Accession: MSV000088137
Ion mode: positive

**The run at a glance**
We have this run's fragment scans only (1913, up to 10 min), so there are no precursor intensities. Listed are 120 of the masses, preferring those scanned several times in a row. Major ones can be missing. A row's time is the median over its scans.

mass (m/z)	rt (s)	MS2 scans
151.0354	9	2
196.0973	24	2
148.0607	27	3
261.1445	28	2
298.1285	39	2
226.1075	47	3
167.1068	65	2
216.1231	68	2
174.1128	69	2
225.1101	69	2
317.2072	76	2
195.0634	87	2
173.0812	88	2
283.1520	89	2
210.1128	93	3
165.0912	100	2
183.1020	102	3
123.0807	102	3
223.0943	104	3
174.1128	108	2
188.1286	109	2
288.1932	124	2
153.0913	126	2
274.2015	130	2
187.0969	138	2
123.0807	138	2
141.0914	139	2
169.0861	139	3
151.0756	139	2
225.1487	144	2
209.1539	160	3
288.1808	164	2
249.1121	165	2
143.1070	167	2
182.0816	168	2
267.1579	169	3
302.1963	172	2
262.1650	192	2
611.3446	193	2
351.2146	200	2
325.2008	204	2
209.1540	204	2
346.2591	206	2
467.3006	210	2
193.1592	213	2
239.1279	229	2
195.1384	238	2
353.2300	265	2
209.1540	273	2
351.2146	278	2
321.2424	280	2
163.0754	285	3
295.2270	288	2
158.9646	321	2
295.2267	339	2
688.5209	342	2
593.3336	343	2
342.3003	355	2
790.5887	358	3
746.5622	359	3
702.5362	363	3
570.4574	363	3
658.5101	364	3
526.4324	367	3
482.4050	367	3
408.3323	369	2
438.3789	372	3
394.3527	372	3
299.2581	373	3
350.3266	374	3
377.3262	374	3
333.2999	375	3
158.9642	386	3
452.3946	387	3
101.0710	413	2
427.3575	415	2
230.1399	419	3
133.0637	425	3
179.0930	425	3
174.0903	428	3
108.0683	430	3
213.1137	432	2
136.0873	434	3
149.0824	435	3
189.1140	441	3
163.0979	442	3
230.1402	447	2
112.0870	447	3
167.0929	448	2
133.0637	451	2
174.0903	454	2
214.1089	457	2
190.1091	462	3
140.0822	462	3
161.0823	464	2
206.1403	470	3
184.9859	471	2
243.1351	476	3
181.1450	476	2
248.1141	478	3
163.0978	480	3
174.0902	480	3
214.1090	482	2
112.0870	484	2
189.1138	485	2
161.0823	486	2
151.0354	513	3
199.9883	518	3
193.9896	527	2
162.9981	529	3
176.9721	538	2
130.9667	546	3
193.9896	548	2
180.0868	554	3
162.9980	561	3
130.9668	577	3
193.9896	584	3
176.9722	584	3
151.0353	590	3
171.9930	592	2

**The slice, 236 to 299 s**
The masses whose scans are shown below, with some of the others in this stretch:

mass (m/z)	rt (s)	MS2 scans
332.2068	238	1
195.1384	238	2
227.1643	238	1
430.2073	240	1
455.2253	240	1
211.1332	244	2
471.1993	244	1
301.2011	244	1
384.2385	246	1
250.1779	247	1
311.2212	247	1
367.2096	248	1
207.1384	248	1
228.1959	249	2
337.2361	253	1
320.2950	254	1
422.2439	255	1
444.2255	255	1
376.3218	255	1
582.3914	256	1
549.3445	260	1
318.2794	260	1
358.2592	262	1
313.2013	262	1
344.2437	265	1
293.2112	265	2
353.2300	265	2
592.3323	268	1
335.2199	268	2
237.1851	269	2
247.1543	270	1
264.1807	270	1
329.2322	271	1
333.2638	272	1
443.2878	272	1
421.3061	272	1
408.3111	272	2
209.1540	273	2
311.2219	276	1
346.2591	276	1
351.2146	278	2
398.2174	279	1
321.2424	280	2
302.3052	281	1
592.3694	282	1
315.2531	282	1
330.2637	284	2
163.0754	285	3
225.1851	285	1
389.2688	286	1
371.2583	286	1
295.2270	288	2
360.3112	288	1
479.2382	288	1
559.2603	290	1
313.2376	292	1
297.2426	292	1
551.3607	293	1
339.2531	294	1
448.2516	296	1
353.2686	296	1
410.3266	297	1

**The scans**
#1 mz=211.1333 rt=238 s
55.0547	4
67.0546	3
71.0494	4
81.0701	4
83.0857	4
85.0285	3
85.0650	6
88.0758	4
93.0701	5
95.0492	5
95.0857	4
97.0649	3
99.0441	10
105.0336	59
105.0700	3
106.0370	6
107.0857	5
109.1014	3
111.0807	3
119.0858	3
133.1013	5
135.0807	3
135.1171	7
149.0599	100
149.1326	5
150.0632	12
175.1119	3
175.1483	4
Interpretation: Ion formula C12H19O3+; adduct and structure open.
Peak assignments: 71.0494 = C4H7O+; 85.0650 = C5H9O+; 93.0701 = C7H9+; 95.0492 = C6H7O+; 95.0857 = C7H11+; 99.0441 = C5H7O2+; 105.0336 = C7H5O+; 107.0857 = C8H11+; 133.1013 = C10H13+; 135.1171 = C10H15+; 149.0599 = C9H9O2+; 149.1326 = C11H17+

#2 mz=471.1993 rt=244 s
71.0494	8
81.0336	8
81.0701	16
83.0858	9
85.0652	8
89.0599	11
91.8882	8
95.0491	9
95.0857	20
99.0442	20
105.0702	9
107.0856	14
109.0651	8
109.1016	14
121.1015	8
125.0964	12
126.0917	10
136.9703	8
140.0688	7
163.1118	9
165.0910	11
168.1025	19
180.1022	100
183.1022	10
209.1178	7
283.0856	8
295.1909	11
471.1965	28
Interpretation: Best ion formula, uncertain: C21H36KO9+. This ion alone may not settle the call.
Peak assignments: 71.0494 = C4H7O+; 81.0336 = C5H5O+; 81.0701 = C6H9+; 83.0858 = C6H11+; 85.0652 = C5H9O+; 89.0599 = C4H9O2+; 95.0491 = C6H7O+; 95.0857 = C7H11+; 99.0442 = C5H7O2+; 105.0702 = C8H9+; 107.0856 = C8H11+; 109.0651 = C7H9O+; 109.1016 = C8H13+; 121.1015 = C9H13+; 125.0964 = C8H13O+; 163.1118 = C11H15O+; 165.0910 = C10H13O2+; 183.1022 = C10H15O3+; 209.1178 = C12H17O3+; 295.1909 = C17H27O4+; 471.1965 = C21H36KO9+ (precursor)

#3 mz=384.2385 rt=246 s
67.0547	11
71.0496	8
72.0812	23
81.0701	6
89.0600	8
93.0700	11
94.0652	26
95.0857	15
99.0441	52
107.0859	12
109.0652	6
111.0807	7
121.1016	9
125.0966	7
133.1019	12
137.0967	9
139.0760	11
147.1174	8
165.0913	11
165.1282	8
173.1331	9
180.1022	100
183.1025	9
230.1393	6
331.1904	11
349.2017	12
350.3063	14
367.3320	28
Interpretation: Ion formula C20H34NO6+; adduct and structure open.
Peak assignments: 67.0547 = C5H7+; 71.0496 = C4H7O+; 81.0701 = C6H9+; 89.0600 = C4H9O2+; 93.0700 = C7H9+; 95.0857 = C7H11+; 99.0441 = C5H7O2+; 107.0859 = C8H11+; 109.0652 = C7H9O+; 111.0807 = C7H11O+; 121.1016 = C9H13+; 125.0966 = C8H13O+; 133.1019 = C10H13+; 137.0967 = C9H13O+; 139.0760 = C8H11O2+; 147.1174 = C11H15+; 165.0913 = C10H13O2+; 165.1282 = C11H17O+; 173.1331 = C13H17+; 180.1022 = C10H14NO2+; 183.1025 = C10H15O3+; 230.1393 = C11H20NO4+; 331.1904 = C20H27O4+; 349.2017 = C20H29O5+

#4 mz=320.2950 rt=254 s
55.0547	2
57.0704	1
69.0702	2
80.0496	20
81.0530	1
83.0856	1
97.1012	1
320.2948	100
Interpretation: C21H38NO+; most likely C21H38NO as [M]+. No structure assigned. Likely class: Pyridines and derivatives.
Candidates for C21H38NO [M]+, with the chance of each: 16% 16-pyridin-1-ium-1-ylhexadecan-1-ol, OCCCCCCCCCCCCCCCC[n+]1ccccc1; 84% not listed
Peak assignments: 55.0547 = C4H7+; 69.0702 = C5H9+; 80.0496 = C5H6N+; 83.0856 = C6H11+; 97.1012 = C7H13+; 320.2948 = C21H38NO+ (precursor)

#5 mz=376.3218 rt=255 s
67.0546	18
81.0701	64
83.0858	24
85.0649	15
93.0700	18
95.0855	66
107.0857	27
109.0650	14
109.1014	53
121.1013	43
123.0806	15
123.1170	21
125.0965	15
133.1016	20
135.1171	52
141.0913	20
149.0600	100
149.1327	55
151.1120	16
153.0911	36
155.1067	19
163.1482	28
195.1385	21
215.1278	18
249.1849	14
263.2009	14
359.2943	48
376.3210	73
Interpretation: Best ion formula, uncertain: C24H42NO2+.
Peak assignments: 67.0546 = C5H7+; 81.0701 = C6H9+; 83.0858 = C6H11+; 85.0649 = C5H9O+; 93.0700 = C7H9+; 95.0855 = C7H11+; 107.0857 = C8H11+; 109.0650 = C7H9O+; 109.1014 = C8H13+; 121.1013 = C9H13+; 123.0806 = C8H11O+; 123.1170 = C9H15+; 125.0965 = C8H13O+; 133.1016 = C10H13+; 135.1171 = C10H15+; 141.0913 = C8H13O2+; 149.0600 = C9H9O2+; 149.1327 = C11H17+; 151.1120 = C10H15O+; 153.0911 = C9H13O2+; 155.1067 = C9H15O2+; 163.1482 = C12H19+; 195.1385 = C12H19O2+; 249.1849 = C16H25O2+; 263.2009 = C17H27O2+; 359.2943 = C24H39O2+; 376.3210 = C24H42NO2+ (precursor)

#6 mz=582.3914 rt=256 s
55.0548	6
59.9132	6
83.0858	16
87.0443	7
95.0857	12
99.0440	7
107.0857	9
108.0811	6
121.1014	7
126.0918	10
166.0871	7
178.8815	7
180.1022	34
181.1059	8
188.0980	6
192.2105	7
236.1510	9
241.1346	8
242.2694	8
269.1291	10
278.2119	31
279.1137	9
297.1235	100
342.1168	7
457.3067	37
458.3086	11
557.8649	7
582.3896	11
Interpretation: Small ions: 166.0871 C9H12NO2+, 126.0918 C7H12NO+, 121.1014 C9H13+, 108.0811 C7H10N+, 107.0857 C8H11+, 99.0440 C5H7O2+, 95.0857 C7H11+, 87.0443 C4H7O2+, 83.0858 C6H11+, 55.0548 C4H7+. Formula: undetermined. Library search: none.

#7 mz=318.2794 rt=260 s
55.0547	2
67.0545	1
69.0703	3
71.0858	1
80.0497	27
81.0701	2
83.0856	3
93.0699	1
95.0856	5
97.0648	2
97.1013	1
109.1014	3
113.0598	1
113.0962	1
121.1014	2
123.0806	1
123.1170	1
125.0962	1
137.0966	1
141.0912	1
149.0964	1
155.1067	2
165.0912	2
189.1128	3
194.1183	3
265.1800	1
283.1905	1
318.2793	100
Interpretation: Ion formula C21H36NO+; adduct and structure open.
Candidates for C21H36NO [M]+, with the chance of each: 6% 16-pyridin-1-ium-1-ylhexadecanal, O=CCCCCCCCCCCCCCCC[n+]1ccccc1; 5% CC(=O)CCCCCCCCCCCCCC[n+]1ccccc1 (in silico); 89% not listed
Peak assignments: 55.0547 = C4H7+; 67.0545 = C5H7+; 69.0703 = C5H9+; 71.0858 = C5H11+; 80.0497 = C5H6N+; 81.0701 = C6H9+; 83.0856 = C6H11+; 93.0699 = C7H9+; 95.0856 = C7H11+; 97.0648 = C6H9O+; 97.1013 = C7H13+; 109.1014 = C8H13+; 113.0962 = C7H13O+; 121.1014 = C9H13+; 123.0806 = C8H11O+; 123.1170 = C9H15+; 137.0966 = C9H13O+; 149.0964 = C10H13O+; 318.2793 = C21H36NO+ (precursor)

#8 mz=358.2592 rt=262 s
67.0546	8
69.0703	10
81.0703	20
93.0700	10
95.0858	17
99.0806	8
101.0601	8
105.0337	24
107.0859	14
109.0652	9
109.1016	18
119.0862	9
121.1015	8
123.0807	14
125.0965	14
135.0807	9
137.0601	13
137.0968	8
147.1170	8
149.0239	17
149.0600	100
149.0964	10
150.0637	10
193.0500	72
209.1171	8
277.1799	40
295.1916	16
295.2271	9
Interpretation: C19H36NO5+; most likely C19H32O5 as [M+NH4]+. No structure assigned.
Peak assignments: 67.0546 = C5H7+; 69.0703 = C5H9+; 81.0703 = C6H9+; 93.0700 = C7H9+; 95.0858 = C7H11+; 99.0806 = C6H11O+; 101.0601 = C5H9O2+; 105.0337 = C7H5O+; 107.0859 = C8H11+; 109.0652 = C7H9O+; 109.1016 = C8H13+; 119.0862 = C9H11+; 121.1015 = C9H13+; 123.0807 = C8H11O+; 125.0965 = C8H13O+; 135.0807 = C9H11O+; 137.0601 = C8H9O2+; 137.0968 = C9H13O+; 147.1170 = C11H15+; 149.0239 = C8H5O3+; 149.0600 = C9H9O2+; 149.0964 = C10H13O+; 277.1799 = C17H25O3+; 295.1916 = C17H27O4+; 295.2271 = C18H31O3+

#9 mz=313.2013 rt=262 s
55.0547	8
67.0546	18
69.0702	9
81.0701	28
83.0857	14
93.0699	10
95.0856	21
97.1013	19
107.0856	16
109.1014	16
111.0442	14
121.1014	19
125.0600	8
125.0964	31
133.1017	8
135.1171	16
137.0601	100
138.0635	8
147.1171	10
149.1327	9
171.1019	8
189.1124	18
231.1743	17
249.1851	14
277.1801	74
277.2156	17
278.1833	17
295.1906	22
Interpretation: C17H29O5+; most likely C17H28O5 as [M+H]+. No structure assigned.
Candidates for C17H28O5 [M+H]+, with the chance of each: 46% 11-(2-hydroxy-3,4-dimethyl-5-oxofuran-2-yl)undecanoic acid, CC1=C(C)C(O)(CCCCCCCCCCC(=O)O)OC1=O; 54% not listed
Peak assignments: 55.0547 = C4H7+; 67.0546 = C5H7+; 69.0702 = C5H9+; 81.0701 = C6H9+; 83.0857 = C6H11+; 93.0699 = C7H9+; 95.0856 = C7H11+; 97.1013 = C7H13+; 107.0856 = C8H11+; 109.1014 = C8H13+; 111.0442 = C6H7O2+; 121.1014 = C9H13+; 125.0600 = C7H9O2+; 125.0964 = C8H13O+; 133.1017 = C10H13+; 135.1171 = C10H15+; 137.0601 = C8H9O2+; 147.1171 = C11H15+; 149.1327 = C11H17+; 171.1019 = C9H15O3+; 189.1124 = C9H17O4+; 231.1743 = C16H23O+; 249.1851 = C16H25O2+; 277.1801 = C17H25O3+; 295.1906 = C17H27O4+

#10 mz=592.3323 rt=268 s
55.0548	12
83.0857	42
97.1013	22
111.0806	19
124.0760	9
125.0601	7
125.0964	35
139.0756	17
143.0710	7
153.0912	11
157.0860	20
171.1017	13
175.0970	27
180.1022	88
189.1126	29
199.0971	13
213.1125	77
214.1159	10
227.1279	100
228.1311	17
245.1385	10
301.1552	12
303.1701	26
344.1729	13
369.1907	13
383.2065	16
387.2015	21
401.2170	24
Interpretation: Ion formula C28H50NO12+; adduct and structure open.
Peak assignments: 55.0548 = C4H7+; 83.0857 = C6H11+; 97.1013 = C7H13+; 111.0806 = C7H11O+; 125.0601 = C7H9O2+; 125.0964 = C8H13O+; 139.0756 = C8H11O2+; 143.0710 = C7H11O3+; 153.0912 = C9H13O2+; 157.0860 = C8H13O3+; 171.1017 = C9H15O3+; 175.0970 = C8H15O4+; 180.1022 = C10H14NO2+; 189.1126 = C9H17O4+; 199.0971 = C10H15O4+; 213.1125 = C11H17O4+; 227.1279 = C12H19O4+; 245.1385 = C12H21O5+; 369.1907 = C19H29O7+; 383.2065 = C20H31O7+; 387.2015 = C19H31O8+; 401.2170 = C20H33O8+

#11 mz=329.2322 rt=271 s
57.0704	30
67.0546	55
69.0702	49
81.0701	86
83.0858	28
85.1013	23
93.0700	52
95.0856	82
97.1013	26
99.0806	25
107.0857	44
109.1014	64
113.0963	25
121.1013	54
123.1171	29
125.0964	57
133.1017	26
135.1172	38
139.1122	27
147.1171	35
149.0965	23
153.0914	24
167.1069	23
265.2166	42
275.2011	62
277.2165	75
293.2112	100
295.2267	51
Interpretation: Ion formula C18H33O5+; adduct and structure open.
Peak assignments: 57.0704 = C4H9+; 67.0546 = C5H7+; 69.0702 = C5H9+; 81.0701 = C6H9+; 83.0858 = C6H11+; 85.1013 = C6H13+; 93.0700 = C7H9+; 95.0856 = C7H11+; 97.1013 = C7H13+; 99.0806 = C6H11O+; 107.0857 = C8H11+; 109.1014 = C8H13+; 113.0963 = C7H13O+; 121.1013 = C9H13+; 123.1171 = C9H15+; 125.0964 = C8H13O+; 133.1017 = C10H13+; 135.1172 = C10H15+; 139.1122 = C9H15O+; 147.1171 = C11H15+; 149.0965 = C10H13O+; 153.0914 = C9H13O2+; 167.1069 = C10H15O2+; 265.2166 = C17H29O2+; 275.2011 = C18H27O2+; 293.2112 = C18H29O3+

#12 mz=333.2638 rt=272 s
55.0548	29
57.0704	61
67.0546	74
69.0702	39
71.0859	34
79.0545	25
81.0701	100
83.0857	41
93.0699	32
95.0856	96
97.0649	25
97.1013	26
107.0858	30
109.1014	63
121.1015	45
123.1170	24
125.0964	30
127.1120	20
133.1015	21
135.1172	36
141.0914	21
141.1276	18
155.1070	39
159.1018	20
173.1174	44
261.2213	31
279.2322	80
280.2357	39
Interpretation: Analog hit: FA 18:1;O2 | [M+H]+ | delta +18.0106 | +H2O. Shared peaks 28, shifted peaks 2. Ion formula C18H37O5+. Treat the relationship as a lead only.
Peak assignments: 55.0548 = C4H7+; 57.0704 = C4H9+; 67.0546 = C5H7+; 69.0702 = C5H9+; 71.0859 = C5H11+; 79.0545 = C6H7+; 81.0701 = C6H9+; 83.0857 = C6H11+; 93.0699 = C7H9+; 95.0856 = C7H11+; 97.0649 = C6H9O+; 97.1013 = C7H13+; 107.0858 = C8H11+; 109.1014 = C8H13+; 121.1015 = C9H13+; 123.1170 = C9H15+; 125.0964 = C8H13O+; 127.1120 = C8H15O+; 135.1172 = C10H15+; 141.1276 = C9H17O+; 261.2213 = C18H29O+; 279.2322 = C18H31O2+

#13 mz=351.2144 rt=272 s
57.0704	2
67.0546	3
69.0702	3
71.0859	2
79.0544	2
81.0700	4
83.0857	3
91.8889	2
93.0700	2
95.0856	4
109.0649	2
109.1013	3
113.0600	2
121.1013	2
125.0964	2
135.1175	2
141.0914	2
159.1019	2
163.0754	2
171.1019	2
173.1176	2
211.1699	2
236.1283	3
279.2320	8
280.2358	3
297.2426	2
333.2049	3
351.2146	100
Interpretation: C18H32NaO5+; most likely C18H32O5 as [M+Na]+. No structure assigned.
Peak assignments: 57.0704 = C4H9+; 67.0546 = C5H7+; 69.0702 = C5H9+; 71.0859 = C5H11+; 79.0544 = C6H7+; 81.0700 = C6H9+; 83.0857 = C6H11+; 93.0700 = C7H9+; 95.0856 = C7H11+; 109.0649 = C7H9O+; 109.1013 = C8H13+; 113.0600 = C6H9O2+; 121.1013 = C9H13+; 125.0964 = C8H13O+; 135.1175 = C10H15+; 141.0914 = C8H13O2+; 159.1019 = C8H15O3+; 163.0754 = C10H11O2+; 171.1019 = C9H15O3+; 173.1176 = C9H17O3+; 211.1699 = C13H23O2+; 333.2049 = C18H30NaO4+; 351.2146 = C18H32NaO5+ (precursor)

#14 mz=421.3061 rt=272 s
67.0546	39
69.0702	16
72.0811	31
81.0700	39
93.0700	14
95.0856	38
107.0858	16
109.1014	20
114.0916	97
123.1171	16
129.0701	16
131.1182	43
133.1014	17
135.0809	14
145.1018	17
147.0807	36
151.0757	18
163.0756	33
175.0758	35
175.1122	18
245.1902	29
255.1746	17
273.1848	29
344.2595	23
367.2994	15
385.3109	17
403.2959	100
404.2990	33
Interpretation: C24H41N2O4+; most likely C24H40N2O4 as [M+H]+. No structure assigned.
Peak assignments: 67.0546 = C5H7+; 69.0702 = C5H9+; 72.0811 = C4H10N+; 81.0700 = C6H9+; 93.0700 = C7H9+; 95.0856 = C7H11+; 107.0858 = C8H11+; 109.1014 = C8H13+; 114.0916 = C6H12NO+; 123.1171 = C9H15+; 129.0701 = C10H9+; 131.1182 = C6H15N2O+; 133.1014 = C10H13+; 135.0809 = C9H11O+; 145.1018 = C11H13+; 147.0807 = C10H11O+; 151.0757 = C9H11O2+; 163.0756 = C10H11O2+; 175.0758 = C11H11O2+; 175.1122 = C12H15O+; 245.1902 = C17H25O+; 273.1848 = C18H25O2+; 344.2595 = C22H34NO2+; 403.2959 = C24H39N2O3+

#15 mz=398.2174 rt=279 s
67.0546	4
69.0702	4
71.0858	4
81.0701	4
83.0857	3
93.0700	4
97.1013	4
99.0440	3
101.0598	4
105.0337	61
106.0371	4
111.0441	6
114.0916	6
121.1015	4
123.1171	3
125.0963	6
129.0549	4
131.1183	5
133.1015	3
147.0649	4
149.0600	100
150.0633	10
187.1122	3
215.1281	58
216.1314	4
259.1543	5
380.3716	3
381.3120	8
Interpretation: C20H32NO7+; most likely C20H28O7 as [M+NH4]+. No structure assigned.
Candidates for C20H28O7 [M+NH4]+, with the chance of each: 14% O=C(O)CCCCCCCC(=O)OCCOCCOC(=O)c1ccccc1 (in silico); 86% not listed
Peak assignments: 81.0701 = C6H9+; 105.0337 = C7H5O+; 111.0441 = C6H7O2+; 121.1015 = C9H13+; 125.0963 = C8H13O+; 149.0600 = C9H9O2+; 215.1281 = C11H19O4+; 259.1543 = C13H23O5+

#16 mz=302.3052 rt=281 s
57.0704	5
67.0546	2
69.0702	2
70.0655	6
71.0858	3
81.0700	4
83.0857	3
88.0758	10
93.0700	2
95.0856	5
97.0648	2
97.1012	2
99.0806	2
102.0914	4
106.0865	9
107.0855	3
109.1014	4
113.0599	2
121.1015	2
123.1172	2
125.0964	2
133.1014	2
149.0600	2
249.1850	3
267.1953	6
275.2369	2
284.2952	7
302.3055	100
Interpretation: Ion formula C18H40NO2+; adduct and structure open.
Peak assignments: 57.0704 = C4H9+; 67.0546 = C5H7+; 69.0702 = C5H9+; 71.0858 = C5H11+; 81.0700 = C6H9+; 83.0857 = C6H11+; 93.0700 = C7H9+; 95.0856 = C7H11+; 97.0648 = C6H9O+; 97.1012 = C7H13+; 99.0806 = C6H11O+; 107.0855 = C8H11+; 109.1014 = C8H13+; 121.1015 = C9H13+; 123.1172 = C9H15+; 125.0964 = C8H13O+; 284.2952 = C18H38NO+; 302.3055 = C18H40NO2+ (precursor)

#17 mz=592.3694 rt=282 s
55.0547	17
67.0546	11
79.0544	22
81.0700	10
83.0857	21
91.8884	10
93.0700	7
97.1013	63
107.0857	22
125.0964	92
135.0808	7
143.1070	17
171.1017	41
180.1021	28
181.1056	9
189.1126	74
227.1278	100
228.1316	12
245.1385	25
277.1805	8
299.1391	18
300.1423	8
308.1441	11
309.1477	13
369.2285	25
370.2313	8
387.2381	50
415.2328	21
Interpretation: Ion formula C29H54NO11+; adduct and structure open.
Peak assignments: 55.0547 = C4H7+; 67.0546 = C5H7+; 79.0544 = C6H7+; 81.0700 = C6H9+; 83.0857 = C6H11+; 93.0700 = C7H9+; 97.1013 = C7H13+; 107.0857 = C8H11+; 125.0964 = C8H13O+; 135.0808 = C9H11O+; 143.1070 = C8H15O2+; 171.1017 = C9H15O3+; 180.1021 = C10H14NO2+; 189.1126 = C9H17O4+; 227.1278 = C12H19O4+; 245.1385 = C12H21O5+; 277.1805 = C17H25O3+; 308.1441 = C23H18N+; 369.2285 = C20H33O6+; 387.2381 = C20H35O7+; 415.2328 = C21H35O8+

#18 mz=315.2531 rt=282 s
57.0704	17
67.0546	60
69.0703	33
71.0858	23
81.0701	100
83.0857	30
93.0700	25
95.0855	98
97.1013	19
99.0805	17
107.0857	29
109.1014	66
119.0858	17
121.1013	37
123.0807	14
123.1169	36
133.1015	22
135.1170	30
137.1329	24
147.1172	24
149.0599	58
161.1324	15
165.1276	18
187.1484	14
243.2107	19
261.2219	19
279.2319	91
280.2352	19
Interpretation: C18H35O4+; most likely C18H34O4 as [M+H]+. No structure assigned.
Candidates for C18H34O4 [M+H]+, with the chance of each: 10% 18-hydroxy-(9,10)-epoxy-octadecanoate, O=C(O)CCCCCCCC1OC1CCCCCCCCO; 90% not listed
Peak assignments: 57.0704 = C4H9+; 67.0546 = C5H7+; 69.0703 = C5H9+; 71.0858 = C5H11+; 81.0701 = C6H9+; 83.0857 = C6H11+; 93.0700 = C7H9+; 95.0855 = C7H11+; 97.1013 = C7H13+; 99.0805 = C6H11O+; 107.0857 = C8H11+; 109.1014 = C8H13+; 119.0858 = C9H11+; 121.1013 = C9H13+; 123.0807 = C8H11O+; 123.1169 = C9H15+; 133.1015 = C10H13+; 135.1170 = C10H15+; 137.1329 = C10H17+; 147.1172 = C11H15+; 161.1324 = C12H17+; 165.1276 = C11H17O+; 243.2107 = C18H27+; 261.2219 = C18H29O+; 279.2319 = C18H31O2+

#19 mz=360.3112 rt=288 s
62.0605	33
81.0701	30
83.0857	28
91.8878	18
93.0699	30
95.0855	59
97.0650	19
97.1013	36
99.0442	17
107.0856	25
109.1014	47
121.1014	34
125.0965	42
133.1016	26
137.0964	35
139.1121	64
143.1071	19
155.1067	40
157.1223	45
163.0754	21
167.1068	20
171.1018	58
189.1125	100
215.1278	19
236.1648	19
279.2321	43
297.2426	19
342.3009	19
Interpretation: Best ion formula, uncertain: C20H42NO4+.
Peak assignments: 81.0701 = C6H9+; 83.0857 = C6H11+; 93.0699 = C7H9+; 95.0855 = C7H11+; 97.0650 = C6H9O+; 97.1013 = C7H13+; 99.0442 = C5H7O2+; 107.0856 = C8H11+; 109.1014 = C8H13+; 121.1014 = C9H13+; 125.0965 = C8H13O+; 133.1016 = C10H13+; 137.0964 = C9H13O+; 139.1121 = C9H15O+; 143.1071 = C8H15O2+; 155.1067 = C9H15O2+; 157.1223 = C9H17O2+; 167.1068 = C10H15O2+; 171.1018 = C9H15O3+; 189.1125 = C9H17O4+; 279.2321 = C18H31O2+; 297.2426 = C18H33O3+; 342.3009 = C20H40NO3+

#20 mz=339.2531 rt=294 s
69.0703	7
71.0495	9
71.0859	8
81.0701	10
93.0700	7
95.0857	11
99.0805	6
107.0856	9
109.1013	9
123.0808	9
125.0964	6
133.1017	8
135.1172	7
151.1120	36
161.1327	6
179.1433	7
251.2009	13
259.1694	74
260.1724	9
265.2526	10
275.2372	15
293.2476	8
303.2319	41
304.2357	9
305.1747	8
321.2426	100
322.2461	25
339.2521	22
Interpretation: Ion formula C20H35O4+; adduct and structure open.
Peak assignments: 69.0703 = C5H9+; 71.0495 = C4H7O+; 71.0859 = C5H11+; 81.0701 = C6H9+; 93.0700 = C7H9+; 95.0857 = C7H11+; 99.0805 = C6H11O+; 107.0856 = C8H11+; 109.1013 = C8H13+; 123.0808 = C8H11O+; 125.0964 = C8H13O+; 133.1017 = C10H13+; 135.1172 = C10H15+; 151.1120 = C10H15O+; 161.1327 = C12H17+; 179.1433 = C12H19O+; 251.2009 = C16H27O2+; 259.1694 = C17H23O2+; 265.2526 = C18H33O+; 275.2372 = C19H31O+; 293.2476 = C19H33O2+; 303.2319 = C20H31O2+; 321.2426 = C20H33O3+; 339.2521 = C20H35O4+ (precursor)

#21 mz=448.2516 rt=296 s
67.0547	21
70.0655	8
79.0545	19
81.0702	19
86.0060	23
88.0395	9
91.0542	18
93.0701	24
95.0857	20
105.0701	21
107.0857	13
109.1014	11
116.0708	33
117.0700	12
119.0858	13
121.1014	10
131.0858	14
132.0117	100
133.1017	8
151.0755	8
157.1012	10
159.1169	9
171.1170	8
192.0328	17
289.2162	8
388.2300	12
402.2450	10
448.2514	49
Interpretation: Formula only (level 4): C25H37NO4S, [M+H]+.
Peak assignments: 67.0547 = C5H7+; 70.0655 = C4H8N+; 79.0545 = C6H7+; 81.0702 = C6H9+; 86.0060 = C3H4NS+; 88.0395 = C3H6NO2+; 91.0542 = C7H7+; 93.0701 = C7H9+; 95.0857 = C7H11+; 105.0701 = C8H9+; 107.0857 = C8H11+; 109.1014 = C8H13+; 116.0708 = C5H10NO2+; 117.0700 = C9H9+; 119.0858 = C9H11+; 121.1014 = C9H13+; 131.0858 = C10H11+; 132.0117 = C4H6NO2S+; 133.1017 = C10H13+; 151.0755 = C9H11O2+; 157.1012 = C12H13+; 159.1169 = C12H15+; 171.1170 = C13H15+; 192.0328 = C6H10NO4S+; 289.2162 = C19H29O2+; 388.2300 = C23H34NO2S+; 448.2514 = C25H38NO4S+ (precursor)

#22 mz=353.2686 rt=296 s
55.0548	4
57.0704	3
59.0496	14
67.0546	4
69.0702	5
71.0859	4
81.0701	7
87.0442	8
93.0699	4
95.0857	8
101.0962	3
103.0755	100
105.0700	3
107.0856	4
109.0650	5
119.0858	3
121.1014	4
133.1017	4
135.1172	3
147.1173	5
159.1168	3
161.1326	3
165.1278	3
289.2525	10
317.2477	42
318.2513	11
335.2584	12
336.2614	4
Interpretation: C21H37O4+; most likely C21H36O4 as [M+H]+. No structure assigned.
Peak assignments: 59.0496 = C3H7O+; 67.0546 = C5H7+; 69.0702 = C5H9+; 81.0701 = C6H9+; 87.0442 = C4H7O2+; 93.0699 = C7H9+; 95.0857 = C7H11+; 103.0755 = C5H11O2+; 107.0856 = C8H11+; 109.0650 = C7H9O+; 121.1014 = C9H13+; 147.1173 = C11H15+; 289.2525 = C20H33O+; 317.2477 = C21H33O2+; 335.2584 = C21H35O3+

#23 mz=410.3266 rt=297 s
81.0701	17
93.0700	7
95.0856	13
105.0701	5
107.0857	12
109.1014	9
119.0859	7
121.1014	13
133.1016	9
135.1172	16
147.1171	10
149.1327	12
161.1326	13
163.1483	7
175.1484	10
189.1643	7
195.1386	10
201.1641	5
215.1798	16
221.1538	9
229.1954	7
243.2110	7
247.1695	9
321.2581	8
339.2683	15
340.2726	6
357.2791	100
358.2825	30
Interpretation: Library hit: ChenoDeoxyCholic acid; C24H40O4; [M+NH4]+; C1(O)CC2CC(O)CCC2(C)C2CCC3(C)C(C(C)CCC(=O)O)CCC3C12. Alternative with the same formula: Deoxycholic acid (CC(CCC(=O)O)C1CCC2C3CCC4CC(O)CCC4(C)C3CC(O)C12C).
Peak assignments: 81.0701 = C6H9+; 93.0700 = C7H9+; 95.0856 = C7H11+; 105.0701 = C8H9+; 107.0857 = C8H11+; 109.1014 = C8H13+; 119.0859 = C9H11+; 121.1014 = C9H13+; 133.1016 = C10H13+; 135.1172 = C10H15+; 147.1171 = C11H15+; 149.1327 = C11H17+; 161.1326 = C12H17+; 163.1483 = C12H19+; 175.1484 = C13H19+; 189.1643 = C14H21+; 195.1386 = C12H19O2+; 201.1641 = C15H21+; 215.1798 = C16H23+; 221.1538 = C14H21O2+; 321.2581 = C24H33+; 339.2683 = C24H35O+; 357.2791 = C24H37O2+

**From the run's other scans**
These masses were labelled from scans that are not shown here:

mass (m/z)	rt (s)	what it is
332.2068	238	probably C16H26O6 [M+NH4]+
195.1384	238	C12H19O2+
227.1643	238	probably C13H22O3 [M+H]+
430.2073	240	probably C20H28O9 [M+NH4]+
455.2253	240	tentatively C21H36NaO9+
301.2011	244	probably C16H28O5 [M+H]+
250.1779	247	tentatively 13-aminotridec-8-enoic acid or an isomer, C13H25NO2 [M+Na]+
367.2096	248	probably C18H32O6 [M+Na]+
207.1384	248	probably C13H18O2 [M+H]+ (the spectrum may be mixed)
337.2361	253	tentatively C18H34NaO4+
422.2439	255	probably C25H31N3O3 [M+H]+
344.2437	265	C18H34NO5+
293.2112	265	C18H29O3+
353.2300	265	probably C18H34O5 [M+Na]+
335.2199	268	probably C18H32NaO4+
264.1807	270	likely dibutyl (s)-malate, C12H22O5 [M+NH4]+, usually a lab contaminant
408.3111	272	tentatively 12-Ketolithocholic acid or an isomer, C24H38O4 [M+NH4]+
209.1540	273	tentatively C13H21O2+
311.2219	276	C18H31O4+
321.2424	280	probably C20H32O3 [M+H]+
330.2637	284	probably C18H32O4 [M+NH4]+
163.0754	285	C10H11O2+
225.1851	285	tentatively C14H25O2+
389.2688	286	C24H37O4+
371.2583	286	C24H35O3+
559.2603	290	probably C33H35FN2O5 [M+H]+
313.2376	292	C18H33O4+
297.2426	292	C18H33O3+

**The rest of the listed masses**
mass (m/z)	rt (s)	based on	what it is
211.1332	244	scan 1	C12H19O3+
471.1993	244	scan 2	tentatively C21H36KO9+
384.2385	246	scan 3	C20H34NO6+
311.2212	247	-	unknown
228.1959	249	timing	probably [M+H]+ of the molecule that gives 250.1779 (tentatively 13-aminotridec-8-enoic acid or an isomer)
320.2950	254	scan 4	probably C21H38NO [M]+
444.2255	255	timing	probably [M+Na]+ of the molecule that gives 422.2439 (C25H31N3O3)
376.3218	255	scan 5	tentatively C24H42NO2+
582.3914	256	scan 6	unknown
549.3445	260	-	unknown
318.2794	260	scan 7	C21H36NO+
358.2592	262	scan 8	probably C19H32O5 [M+NH4]+
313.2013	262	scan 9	probably C17H28O5 [M+H]+
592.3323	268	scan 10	C28H50NO12+
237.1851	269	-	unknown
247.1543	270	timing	probably [M+H]+ of the molecule that gives 264.1807 (likely dibutyl (s)-malate), usually a lab contaminant
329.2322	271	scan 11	C18H33O5+
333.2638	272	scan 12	C18H37O5+
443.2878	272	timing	probably [M+Na]+ of the molecule that gives 421.3061 (C24H40N2O4)
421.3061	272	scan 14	probably C24H40N2O4 [M+H]+
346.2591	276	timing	probably [M+NH4]+ of the molecule that gives 351.2146 (C18H32O5)
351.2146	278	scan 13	probably C18H32O5 [M+Na]+
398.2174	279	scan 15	probably C20H28O7 [M+NH4]+
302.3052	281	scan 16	C18H40NO2+
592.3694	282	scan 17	C29H54NO11+
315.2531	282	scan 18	probably C18H34O4 [M+H]+
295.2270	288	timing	probably [M+H-H2O]+ of the molecule that gives 330.2637 (C18H32O4)
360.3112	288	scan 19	tentatively C20H42NO4+
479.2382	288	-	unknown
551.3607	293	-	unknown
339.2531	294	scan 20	C20H35O4+
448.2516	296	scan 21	probably C25H37NO4S [M+H]+
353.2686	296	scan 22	probably C21H36O4 [M+H]+
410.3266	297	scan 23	putatively ChenoDeoxyCholic acid or an isomer, C24H40O4 [M+NH4]+

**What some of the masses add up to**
- At 247 s, 2 masses probably come from one molecule, tentatively 13-aminotridec-8-enoic acid or an isomer (C13H25NO2): 250.1779 [M+Na]+ and 228.1959 [M+H]+.
- At 255 s, 2 masses probably come from one molecule, C25H31N3O3: 422.2439 [M+H]+ and 444.2255 [M+Na]+.
- At 270 s, 2 masses probably come from one molecule, likely dibutyl (s)-malate (C12H22O5), usually a lab contaminant: 264.1807 [M+NH4]+ and 247.1543 [M+H]+.
- At 272 s, 2 masses probably come from one molecule, C24H40N2O4: 421.3061 [M+H]+ and 443.2878 [M+Na]+.
- At 278 s, 2 masses probably come from one molecule, C18H32O5: 351.2146 [M+Na]+ and 346.2591 [M+NH4]+.
- At 284 s, 2 masses probably come from one molecule, C18H32O4: 330.2637 [M+NH4]+ and 295.2270 [M+H-H2O]+.